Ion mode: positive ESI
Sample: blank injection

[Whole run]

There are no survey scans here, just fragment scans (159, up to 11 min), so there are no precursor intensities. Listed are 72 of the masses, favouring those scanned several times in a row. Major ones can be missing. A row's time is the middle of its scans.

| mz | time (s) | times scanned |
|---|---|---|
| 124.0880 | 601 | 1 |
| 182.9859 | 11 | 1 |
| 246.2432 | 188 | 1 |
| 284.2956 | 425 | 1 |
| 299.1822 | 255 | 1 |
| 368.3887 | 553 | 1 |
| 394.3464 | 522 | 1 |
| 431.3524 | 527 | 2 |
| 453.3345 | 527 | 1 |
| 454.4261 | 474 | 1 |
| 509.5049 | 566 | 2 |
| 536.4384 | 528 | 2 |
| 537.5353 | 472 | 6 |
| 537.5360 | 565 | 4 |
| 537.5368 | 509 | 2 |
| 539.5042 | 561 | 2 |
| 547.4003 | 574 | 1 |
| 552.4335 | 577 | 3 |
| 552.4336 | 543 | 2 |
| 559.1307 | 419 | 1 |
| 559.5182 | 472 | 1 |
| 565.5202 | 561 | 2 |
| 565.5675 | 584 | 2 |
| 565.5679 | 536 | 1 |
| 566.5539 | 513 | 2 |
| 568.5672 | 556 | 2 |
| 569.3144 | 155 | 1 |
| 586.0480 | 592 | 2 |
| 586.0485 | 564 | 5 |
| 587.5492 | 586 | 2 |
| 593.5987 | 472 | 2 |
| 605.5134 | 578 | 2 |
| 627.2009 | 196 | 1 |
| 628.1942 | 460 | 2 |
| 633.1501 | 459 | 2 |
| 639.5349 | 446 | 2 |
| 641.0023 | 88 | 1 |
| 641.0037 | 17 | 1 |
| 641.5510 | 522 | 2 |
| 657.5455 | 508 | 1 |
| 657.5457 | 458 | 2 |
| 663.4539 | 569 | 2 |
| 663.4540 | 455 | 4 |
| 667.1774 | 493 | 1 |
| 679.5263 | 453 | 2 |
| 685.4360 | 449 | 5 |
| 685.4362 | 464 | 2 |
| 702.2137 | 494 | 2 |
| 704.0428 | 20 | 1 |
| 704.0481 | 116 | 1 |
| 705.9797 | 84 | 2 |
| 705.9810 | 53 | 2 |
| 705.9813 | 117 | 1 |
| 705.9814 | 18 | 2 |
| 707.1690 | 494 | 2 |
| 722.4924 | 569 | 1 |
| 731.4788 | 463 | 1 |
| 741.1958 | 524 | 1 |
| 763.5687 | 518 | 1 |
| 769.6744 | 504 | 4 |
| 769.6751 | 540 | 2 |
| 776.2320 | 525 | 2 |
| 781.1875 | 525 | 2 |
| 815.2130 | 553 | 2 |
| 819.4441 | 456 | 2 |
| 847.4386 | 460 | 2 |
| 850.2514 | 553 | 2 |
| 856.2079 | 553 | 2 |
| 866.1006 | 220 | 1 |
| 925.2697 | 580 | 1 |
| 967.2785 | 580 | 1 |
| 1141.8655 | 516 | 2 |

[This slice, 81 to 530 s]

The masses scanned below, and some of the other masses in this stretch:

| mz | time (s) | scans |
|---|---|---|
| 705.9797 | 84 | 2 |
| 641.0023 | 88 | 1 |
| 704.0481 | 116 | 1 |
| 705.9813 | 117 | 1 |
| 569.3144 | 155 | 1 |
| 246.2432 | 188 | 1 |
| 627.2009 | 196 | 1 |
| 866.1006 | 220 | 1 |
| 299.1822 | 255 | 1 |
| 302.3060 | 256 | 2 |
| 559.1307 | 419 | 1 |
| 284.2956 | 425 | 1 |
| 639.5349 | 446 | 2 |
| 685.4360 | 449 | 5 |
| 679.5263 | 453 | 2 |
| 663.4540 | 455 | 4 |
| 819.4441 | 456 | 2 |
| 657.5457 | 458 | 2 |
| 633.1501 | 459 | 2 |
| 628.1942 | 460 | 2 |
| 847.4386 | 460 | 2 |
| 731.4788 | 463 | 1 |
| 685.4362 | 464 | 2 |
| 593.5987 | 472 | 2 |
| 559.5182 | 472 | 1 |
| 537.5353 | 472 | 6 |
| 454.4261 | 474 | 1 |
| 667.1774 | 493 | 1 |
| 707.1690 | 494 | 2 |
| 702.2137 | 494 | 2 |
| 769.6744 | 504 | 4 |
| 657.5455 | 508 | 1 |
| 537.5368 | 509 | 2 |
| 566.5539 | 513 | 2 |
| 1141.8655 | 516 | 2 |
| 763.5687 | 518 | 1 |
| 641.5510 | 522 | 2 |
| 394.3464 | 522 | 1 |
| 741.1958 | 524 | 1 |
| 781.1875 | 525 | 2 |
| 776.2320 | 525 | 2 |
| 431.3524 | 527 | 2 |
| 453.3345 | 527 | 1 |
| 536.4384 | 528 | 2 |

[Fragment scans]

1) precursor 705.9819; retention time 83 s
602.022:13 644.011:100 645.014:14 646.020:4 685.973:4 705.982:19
Not annotated.

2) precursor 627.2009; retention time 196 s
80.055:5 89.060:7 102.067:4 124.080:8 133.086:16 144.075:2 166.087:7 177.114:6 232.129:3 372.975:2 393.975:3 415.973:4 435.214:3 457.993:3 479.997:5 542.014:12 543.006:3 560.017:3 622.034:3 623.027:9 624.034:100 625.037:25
Small ions: 166.087 C9H12NO2+, 133.086 C6H13O3+, 89.060 C4H9O2+.

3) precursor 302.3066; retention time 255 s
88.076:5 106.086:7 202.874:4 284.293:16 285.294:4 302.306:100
Composition C18H40NO2+; not identified further. This scan alone may not settle the call.

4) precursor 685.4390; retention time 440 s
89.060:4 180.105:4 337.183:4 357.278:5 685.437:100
Ion formula probably C42H63NaO4P+. Another ion of the same compound would help confirm this.

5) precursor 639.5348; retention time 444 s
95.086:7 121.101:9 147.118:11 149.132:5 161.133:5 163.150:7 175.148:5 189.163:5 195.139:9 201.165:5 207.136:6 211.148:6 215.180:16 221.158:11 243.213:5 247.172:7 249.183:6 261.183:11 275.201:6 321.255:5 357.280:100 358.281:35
Ion formula probably C42H71O4+. (p = 0.90). Likely class: Steroids and steroid derivatives.
Peaks: m/z 95.086 C7H11+; m/z 121.101 C9H13+; m/z 149.132 C11H17+; m/z 161.133 C12H17+; m/z 175.148 C13H19+; m/z 189.163 C14H21+; m/z 195.139 C12H19O2+; m/z 211.148 C16H19+; m/z 215.180 C16H23+; m/z 275.201 C18H27O2+; m/z 357.280 C24H37O2+

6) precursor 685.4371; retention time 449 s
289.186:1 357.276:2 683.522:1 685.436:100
Composition C42H63NaO4P+; not identified further. Another ion of the same compound would help confirm this.

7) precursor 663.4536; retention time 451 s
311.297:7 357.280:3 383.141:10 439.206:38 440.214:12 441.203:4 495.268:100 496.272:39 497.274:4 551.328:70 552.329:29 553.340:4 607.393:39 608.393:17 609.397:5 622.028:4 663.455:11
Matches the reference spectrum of Tris(2,4-di-tert-butylphenyl)phosphate. Formula C42H63O4P, ion [M+H]+, structure CC(C)(C)c1ccc(OP(=O)(Oc2ccc(C(C)(C)C)cc2C(C)(C)C)Oc2ccc(C(C)(C)C)cc2C(C)(C)C)c(C(C)(C)C)c1. Regioisomers cannot be ruled out by MS2. Class: Organic phosphoric acids and derivatives.
Peaks: m/z 383.141 C22H24O4P+; m/z 495.268 C30H40O4P+; m/z 551.328 C34H48O4P+; m/z 607.393 C38H56O4P+ (C4H8 lost); m/z 663.455 C42H64O4P+ (precursor)

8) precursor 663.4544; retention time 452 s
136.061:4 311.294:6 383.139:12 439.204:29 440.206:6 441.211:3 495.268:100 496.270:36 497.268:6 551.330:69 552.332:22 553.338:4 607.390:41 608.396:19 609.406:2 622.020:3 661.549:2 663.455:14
Tris(2,4-di-tert-butylphenyl)phosphate, C42H63O4P, [M+H]+, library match (level 2). SMILES CC(C)(C)c1ccc(OP(=O)(Oc2ccc(C(C)(C)C)cc2C(C)(C)C)Oc2ccc(C(C)(C)C)cc2C(C)(C)C)c(C(C)(C)C)c1 No standard was run, so an isomer is possible. Belongs to Organic phosphoric acids and derivatives.
Peaks: m/z 439.204 C26H32O4P+; m/z 495.268 C30H40O4P+; m/z 551.330 C34H48O4P+; m/z 607.390 C38H56O4P+ (C4H8 lost); m/z 663.455 C42H64O4P+ (precursor)

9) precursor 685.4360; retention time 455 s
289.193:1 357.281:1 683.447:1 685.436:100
Composition C42H63NaO4P+; not identified further. Another ion of the same compound would help confirm this.

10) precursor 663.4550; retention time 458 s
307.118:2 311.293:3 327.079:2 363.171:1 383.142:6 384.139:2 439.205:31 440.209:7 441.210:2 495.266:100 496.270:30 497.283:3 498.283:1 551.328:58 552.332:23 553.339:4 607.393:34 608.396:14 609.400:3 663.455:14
Neutral formula C42H63O4P ([M+H]+); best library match Tris(2,4-di-tert-butylphenyl)phosphate, SMILES CC(C)(C)c1ccc(OP(=O)(Oc2ccc(C(C)(C)C)cc2C(C)(C)C)Oc2ccc(C(C)(C)C)cc2C(C)(C)C)c(C(C)(C)C)c1. Compound class: Organic acids and derivatives / Organic phosphoric acids and derivatives.
Peaks: m/z 327.079 C18H16O4P+; m/z 383.142 C22H24O4P+; m/z 439.205 C26H32O4P+; m/z 495.266 C30H40O4P+; m/z 551.328 C34H48O4P+; m/z 607.393 C38H56O4P+ (C4H8 lost); m/z 663.455 C42H64O4P+ (precursor)

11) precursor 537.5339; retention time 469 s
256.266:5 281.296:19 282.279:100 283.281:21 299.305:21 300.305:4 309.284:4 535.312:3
[M+H]+ of C34H68N2O2; a weak lead is N-[2-(hexadecanoylamino)ethyl]hexadecanamide, CCCCCCCCCCCCCCCC(=O)NCCNC(=O)CCCCCCCCCCCCCCC or something close to it. (p = 0.68). Likely class: Fatty Acyls.
Peaks: m/z 281.296 C18H37N2+; m/z 282.279 C18H36NO+; m/z 299.305 C18H39N2O+

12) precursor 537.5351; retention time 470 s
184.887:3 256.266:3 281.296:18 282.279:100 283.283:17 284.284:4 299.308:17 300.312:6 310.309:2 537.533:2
[M+H]+ of C34H68N2O2; a weak lead is N-[2-(hexadecanoylamino)ethyl]hexadecanamide, CCCCCCCCCCCCCCCC(=O)NCCNC(=O)CCCCCCCCCCCCCCC or something close to it. (p = 0.68). Likely class: Fatty Acyls.
Peaks: m/z 281.296 C18H37N2+; m/z 282.279 C18H36NO+; m/z 537.533 C34H69N2O2+ (precursor)

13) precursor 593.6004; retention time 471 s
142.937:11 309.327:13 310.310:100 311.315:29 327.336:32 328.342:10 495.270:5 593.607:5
[M+H]+ of C38H76N2O2; probably CCCCCCCCCCCCCCCCCC(=O)NCCNC(=O)CCCCCCCCCCCCCCCCC or a near isomer. (p = 0.75). Likely class: Fatty Acyls.
Peaks: m/z 309.327 C20H41N2+; m/z 310.310 C20H40NO+

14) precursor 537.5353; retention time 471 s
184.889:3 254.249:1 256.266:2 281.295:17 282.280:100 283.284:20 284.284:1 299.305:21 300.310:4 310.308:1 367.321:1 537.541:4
[M+H]+ of C34H68N2O2; a weak lead is N-[2-(hexadecanoylamino)ethyl]hexadecanamide, CCCCCCCCCCCCCCCC(=O)NCCNC(=O)CCCCCCCCCCCCCCC or something close to it. (p = 0.68). Likely class: Fatty Acyls.
Peaks: m/z 281.295 C18H37N2+; m/z 282.280 C18H36NO+; m/z 299.305 C18H39N2O+; m/z 537.541 C34H69N2O2+ (precursor)

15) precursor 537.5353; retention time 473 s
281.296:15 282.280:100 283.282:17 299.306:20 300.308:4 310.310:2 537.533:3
[M+H]+ of C34H68N2O2; a weak lead is N-[2-(hexadecanoylamino)ethyl]hexadecanamide, CCCCCCCCCCCCCCCC(=O)NCCNC(=O)CCCCCCCCCCCCCCC or something close to it. (p = 0.68). Likely class: Fatty Acyls.
Peaks: m/z 281.296 C18H37N2+; m/z 282.280 C18H36NO+; m/z 299.306 C18H39N2O+; m/z 537.533 C34H69N2O2+ (precursor)

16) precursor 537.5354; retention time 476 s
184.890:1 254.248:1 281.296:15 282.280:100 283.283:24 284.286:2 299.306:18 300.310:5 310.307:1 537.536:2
[M+H]+ of C34H68N2O2; a weak lead is N-[2-(hexadecanoylamino)ethyl]hexadecanamide, CCCCCCCCCCCCCCCC(=O)NCCNC(=O)CCCCCCCCCCCCCCC or something close to it. (p = 0.68). Likely class: Fatty Acyls.
Peaks: m/z 281.296 C18H37N2+; m/z 282.280 C18H36NO+; m/z 299.306 C18H39N2O+; m/z 537.536 C34H69N2O2+ (precursor)

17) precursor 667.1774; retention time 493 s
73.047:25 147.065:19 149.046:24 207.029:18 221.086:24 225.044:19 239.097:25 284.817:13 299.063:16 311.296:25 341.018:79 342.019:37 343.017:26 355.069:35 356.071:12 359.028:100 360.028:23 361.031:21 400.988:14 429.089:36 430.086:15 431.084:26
Likely siloxane background ion. (p = 0.95)

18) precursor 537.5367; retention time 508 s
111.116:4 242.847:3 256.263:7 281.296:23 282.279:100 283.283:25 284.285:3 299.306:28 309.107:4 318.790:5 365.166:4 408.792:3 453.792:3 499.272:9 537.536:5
[M+H]+ of C34H68N2O2; a weak lead is N-[2-(hexadecanoylamino)ethyl]hexadecanamide, CCCCCCCCCCCCCCCC(=O)NCCNC(=O)CCCCCCCCCCCCCCC or something close to it. (p = 0.60). Likely class: Fatty Acyls. This scan alone may not settle the call.
Peaks: m/z 256.263 C16H34NO+; m/z 281.296 C18H37N2+; m/z 282.279 C18H36NO+; m/z 299.306 C18H39N2O+; m/z 537.536 C34H69N2O2+ (precursor)

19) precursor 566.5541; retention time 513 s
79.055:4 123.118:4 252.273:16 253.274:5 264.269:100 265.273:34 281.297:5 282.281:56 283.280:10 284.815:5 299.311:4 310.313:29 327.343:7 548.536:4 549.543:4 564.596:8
[M+H]+ of Cer 18:1;O2/18:0, C36H71NO3 (rule-based lipid annotation). Double-bond positions are not determined.
Peaks: m/z 79.055 C6H7+; m/z 264.269 C18H34N+

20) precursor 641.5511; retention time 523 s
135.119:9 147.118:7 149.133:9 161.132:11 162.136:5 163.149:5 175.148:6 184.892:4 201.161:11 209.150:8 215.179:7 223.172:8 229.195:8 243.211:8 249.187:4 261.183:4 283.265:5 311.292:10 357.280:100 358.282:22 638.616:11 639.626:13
Composition C42H73O4+; not identified further. (p = 0.91). Likely class: Steroids and steroid derivatives.
Peaks: m/z 149.133 C11H17+; m/z 161.132 C12H17+; m/z 163.149 C12H19+; m/z 175.148 C13H19+; m/z 215.179 C16H23+; m/z 229.195 C17H25+; m/z 243.211 C18H27+; m/z 357.280 C24H37O2+

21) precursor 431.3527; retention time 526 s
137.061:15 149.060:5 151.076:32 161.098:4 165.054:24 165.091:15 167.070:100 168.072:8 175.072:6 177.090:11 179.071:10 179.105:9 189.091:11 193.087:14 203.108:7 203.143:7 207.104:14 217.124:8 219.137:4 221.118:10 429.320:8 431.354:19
Ion formula probably C28H47O3+. (p = 0.72).
Peaks: m/z 137.061 C8H9O2+; m/z 149.060 C9H9O2+; m/z 151.076 C9H11O2+; m/z 165.054 C9H9O3+; m/z 165.091 C10H13O2+; m/z 167.070 C9H11O3+; m/z 177.090 C11H13O2+; m/z 179.071 C10H11O3+; m/z 189.091 C12H13O2+; m/z 203.108 C13H15O2+; m/z 203.143 C14H19O+; m/z 221.118 C13H17O3+; m/z 431.354 C28H47O3+ (precursor)

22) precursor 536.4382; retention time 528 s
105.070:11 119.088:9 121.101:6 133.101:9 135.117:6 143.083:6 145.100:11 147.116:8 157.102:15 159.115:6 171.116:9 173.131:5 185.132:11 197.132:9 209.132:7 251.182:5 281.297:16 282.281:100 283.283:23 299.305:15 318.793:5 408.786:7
Small ions: 171.116 C13H15+, 157.102 C12H13+, 147.116 C11H15+, 135.117 C10H15+, 133.101 C10H13+, 121.101 C9H13+, 105.070 C8H9+.

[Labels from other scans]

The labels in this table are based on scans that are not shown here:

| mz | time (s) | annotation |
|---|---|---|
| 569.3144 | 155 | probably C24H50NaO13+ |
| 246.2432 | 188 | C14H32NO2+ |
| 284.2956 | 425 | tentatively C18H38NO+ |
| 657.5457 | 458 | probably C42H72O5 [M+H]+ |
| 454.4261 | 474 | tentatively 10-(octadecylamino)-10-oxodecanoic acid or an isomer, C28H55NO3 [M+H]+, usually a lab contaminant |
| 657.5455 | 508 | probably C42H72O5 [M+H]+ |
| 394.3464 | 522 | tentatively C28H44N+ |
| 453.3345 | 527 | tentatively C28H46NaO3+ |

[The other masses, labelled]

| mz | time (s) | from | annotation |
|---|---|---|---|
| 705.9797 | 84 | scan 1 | unassigned |
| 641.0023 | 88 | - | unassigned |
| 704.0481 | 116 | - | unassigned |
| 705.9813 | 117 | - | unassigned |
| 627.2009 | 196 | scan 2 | unassigned |
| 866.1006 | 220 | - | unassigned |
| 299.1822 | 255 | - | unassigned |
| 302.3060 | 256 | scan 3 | probably C18H40NO2+ |
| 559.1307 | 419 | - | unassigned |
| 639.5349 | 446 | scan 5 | tentatively C42H71O4+ |
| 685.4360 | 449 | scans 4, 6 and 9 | tentatively C42H63NaO4P+ |
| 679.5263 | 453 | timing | probably [M+Na]+ of the molecule that gives 657.5457 (C42H72O5) |
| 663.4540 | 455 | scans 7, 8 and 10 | putatively Tris(2,4-di-tert-butylphenyl)phosphate, C42H63O4P [M+H]+, usually a lab contaminant |
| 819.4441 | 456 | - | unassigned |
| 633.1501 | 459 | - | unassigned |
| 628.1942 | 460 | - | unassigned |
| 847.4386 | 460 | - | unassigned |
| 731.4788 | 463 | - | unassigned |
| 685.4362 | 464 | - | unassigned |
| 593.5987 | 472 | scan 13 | likely CCCCCCCCCCCCCCCCCC(=O)NCCNC(=O)CCCCCCCCCCCCCCCCC or an isomer, C38H76N2O2 [M+H]+, usually a lab contaminant |
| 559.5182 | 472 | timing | probably [M+Na]+ of the molecule that gives 537.5353 (tentatively N-[2-(hexadecanoylamino)ethyl]hexadecanamide or an isomer), usually a lab contaminant |
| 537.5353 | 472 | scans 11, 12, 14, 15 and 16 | tentatively N-[2-(hexadecanoylamino)ethyl]hexadecanamide or an isomer, C34H68N2O2 [M+H]+, usually a lab contaminant |
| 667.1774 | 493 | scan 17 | probably a siloxane background ion |
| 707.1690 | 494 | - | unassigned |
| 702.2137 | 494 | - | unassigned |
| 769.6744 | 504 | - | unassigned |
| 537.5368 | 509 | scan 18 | tentatively N-[2-(hexadecanoylamino)ethyl]hexadecanamide or an isomer, C34H68N2O2 [M+H]+, usually a lab contaminant |
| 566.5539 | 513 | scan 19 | Cer 18:1;O2/18:0, C36H71NO3 [M+H]+ |
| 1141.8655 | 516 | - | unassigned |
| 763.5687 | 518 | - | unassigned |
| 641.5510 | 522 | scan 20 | C42H73O4+ |
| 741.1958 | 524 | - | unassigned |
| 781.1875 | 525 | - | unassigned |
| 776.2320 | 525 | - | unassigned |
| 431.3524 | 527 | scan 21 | tentatively C28H47O3+ |
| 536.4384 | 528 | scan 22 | unassigned |

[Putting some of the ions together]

- At 458 s, 2 masses probably come from one molecule, C42H72O5: 657.5457 [M+H]+ and 679.5263 [M+Na]+.
- At 472 s, 2 masses probably come from one molecule, tentatively N-[2-(hexadecanoylamino)ethyl]hexadecanamide or an isomer (C34H68N2O2), usually a lab contaminant: 537.5353 [M+H]+ and 559.5182 [M+Na]+.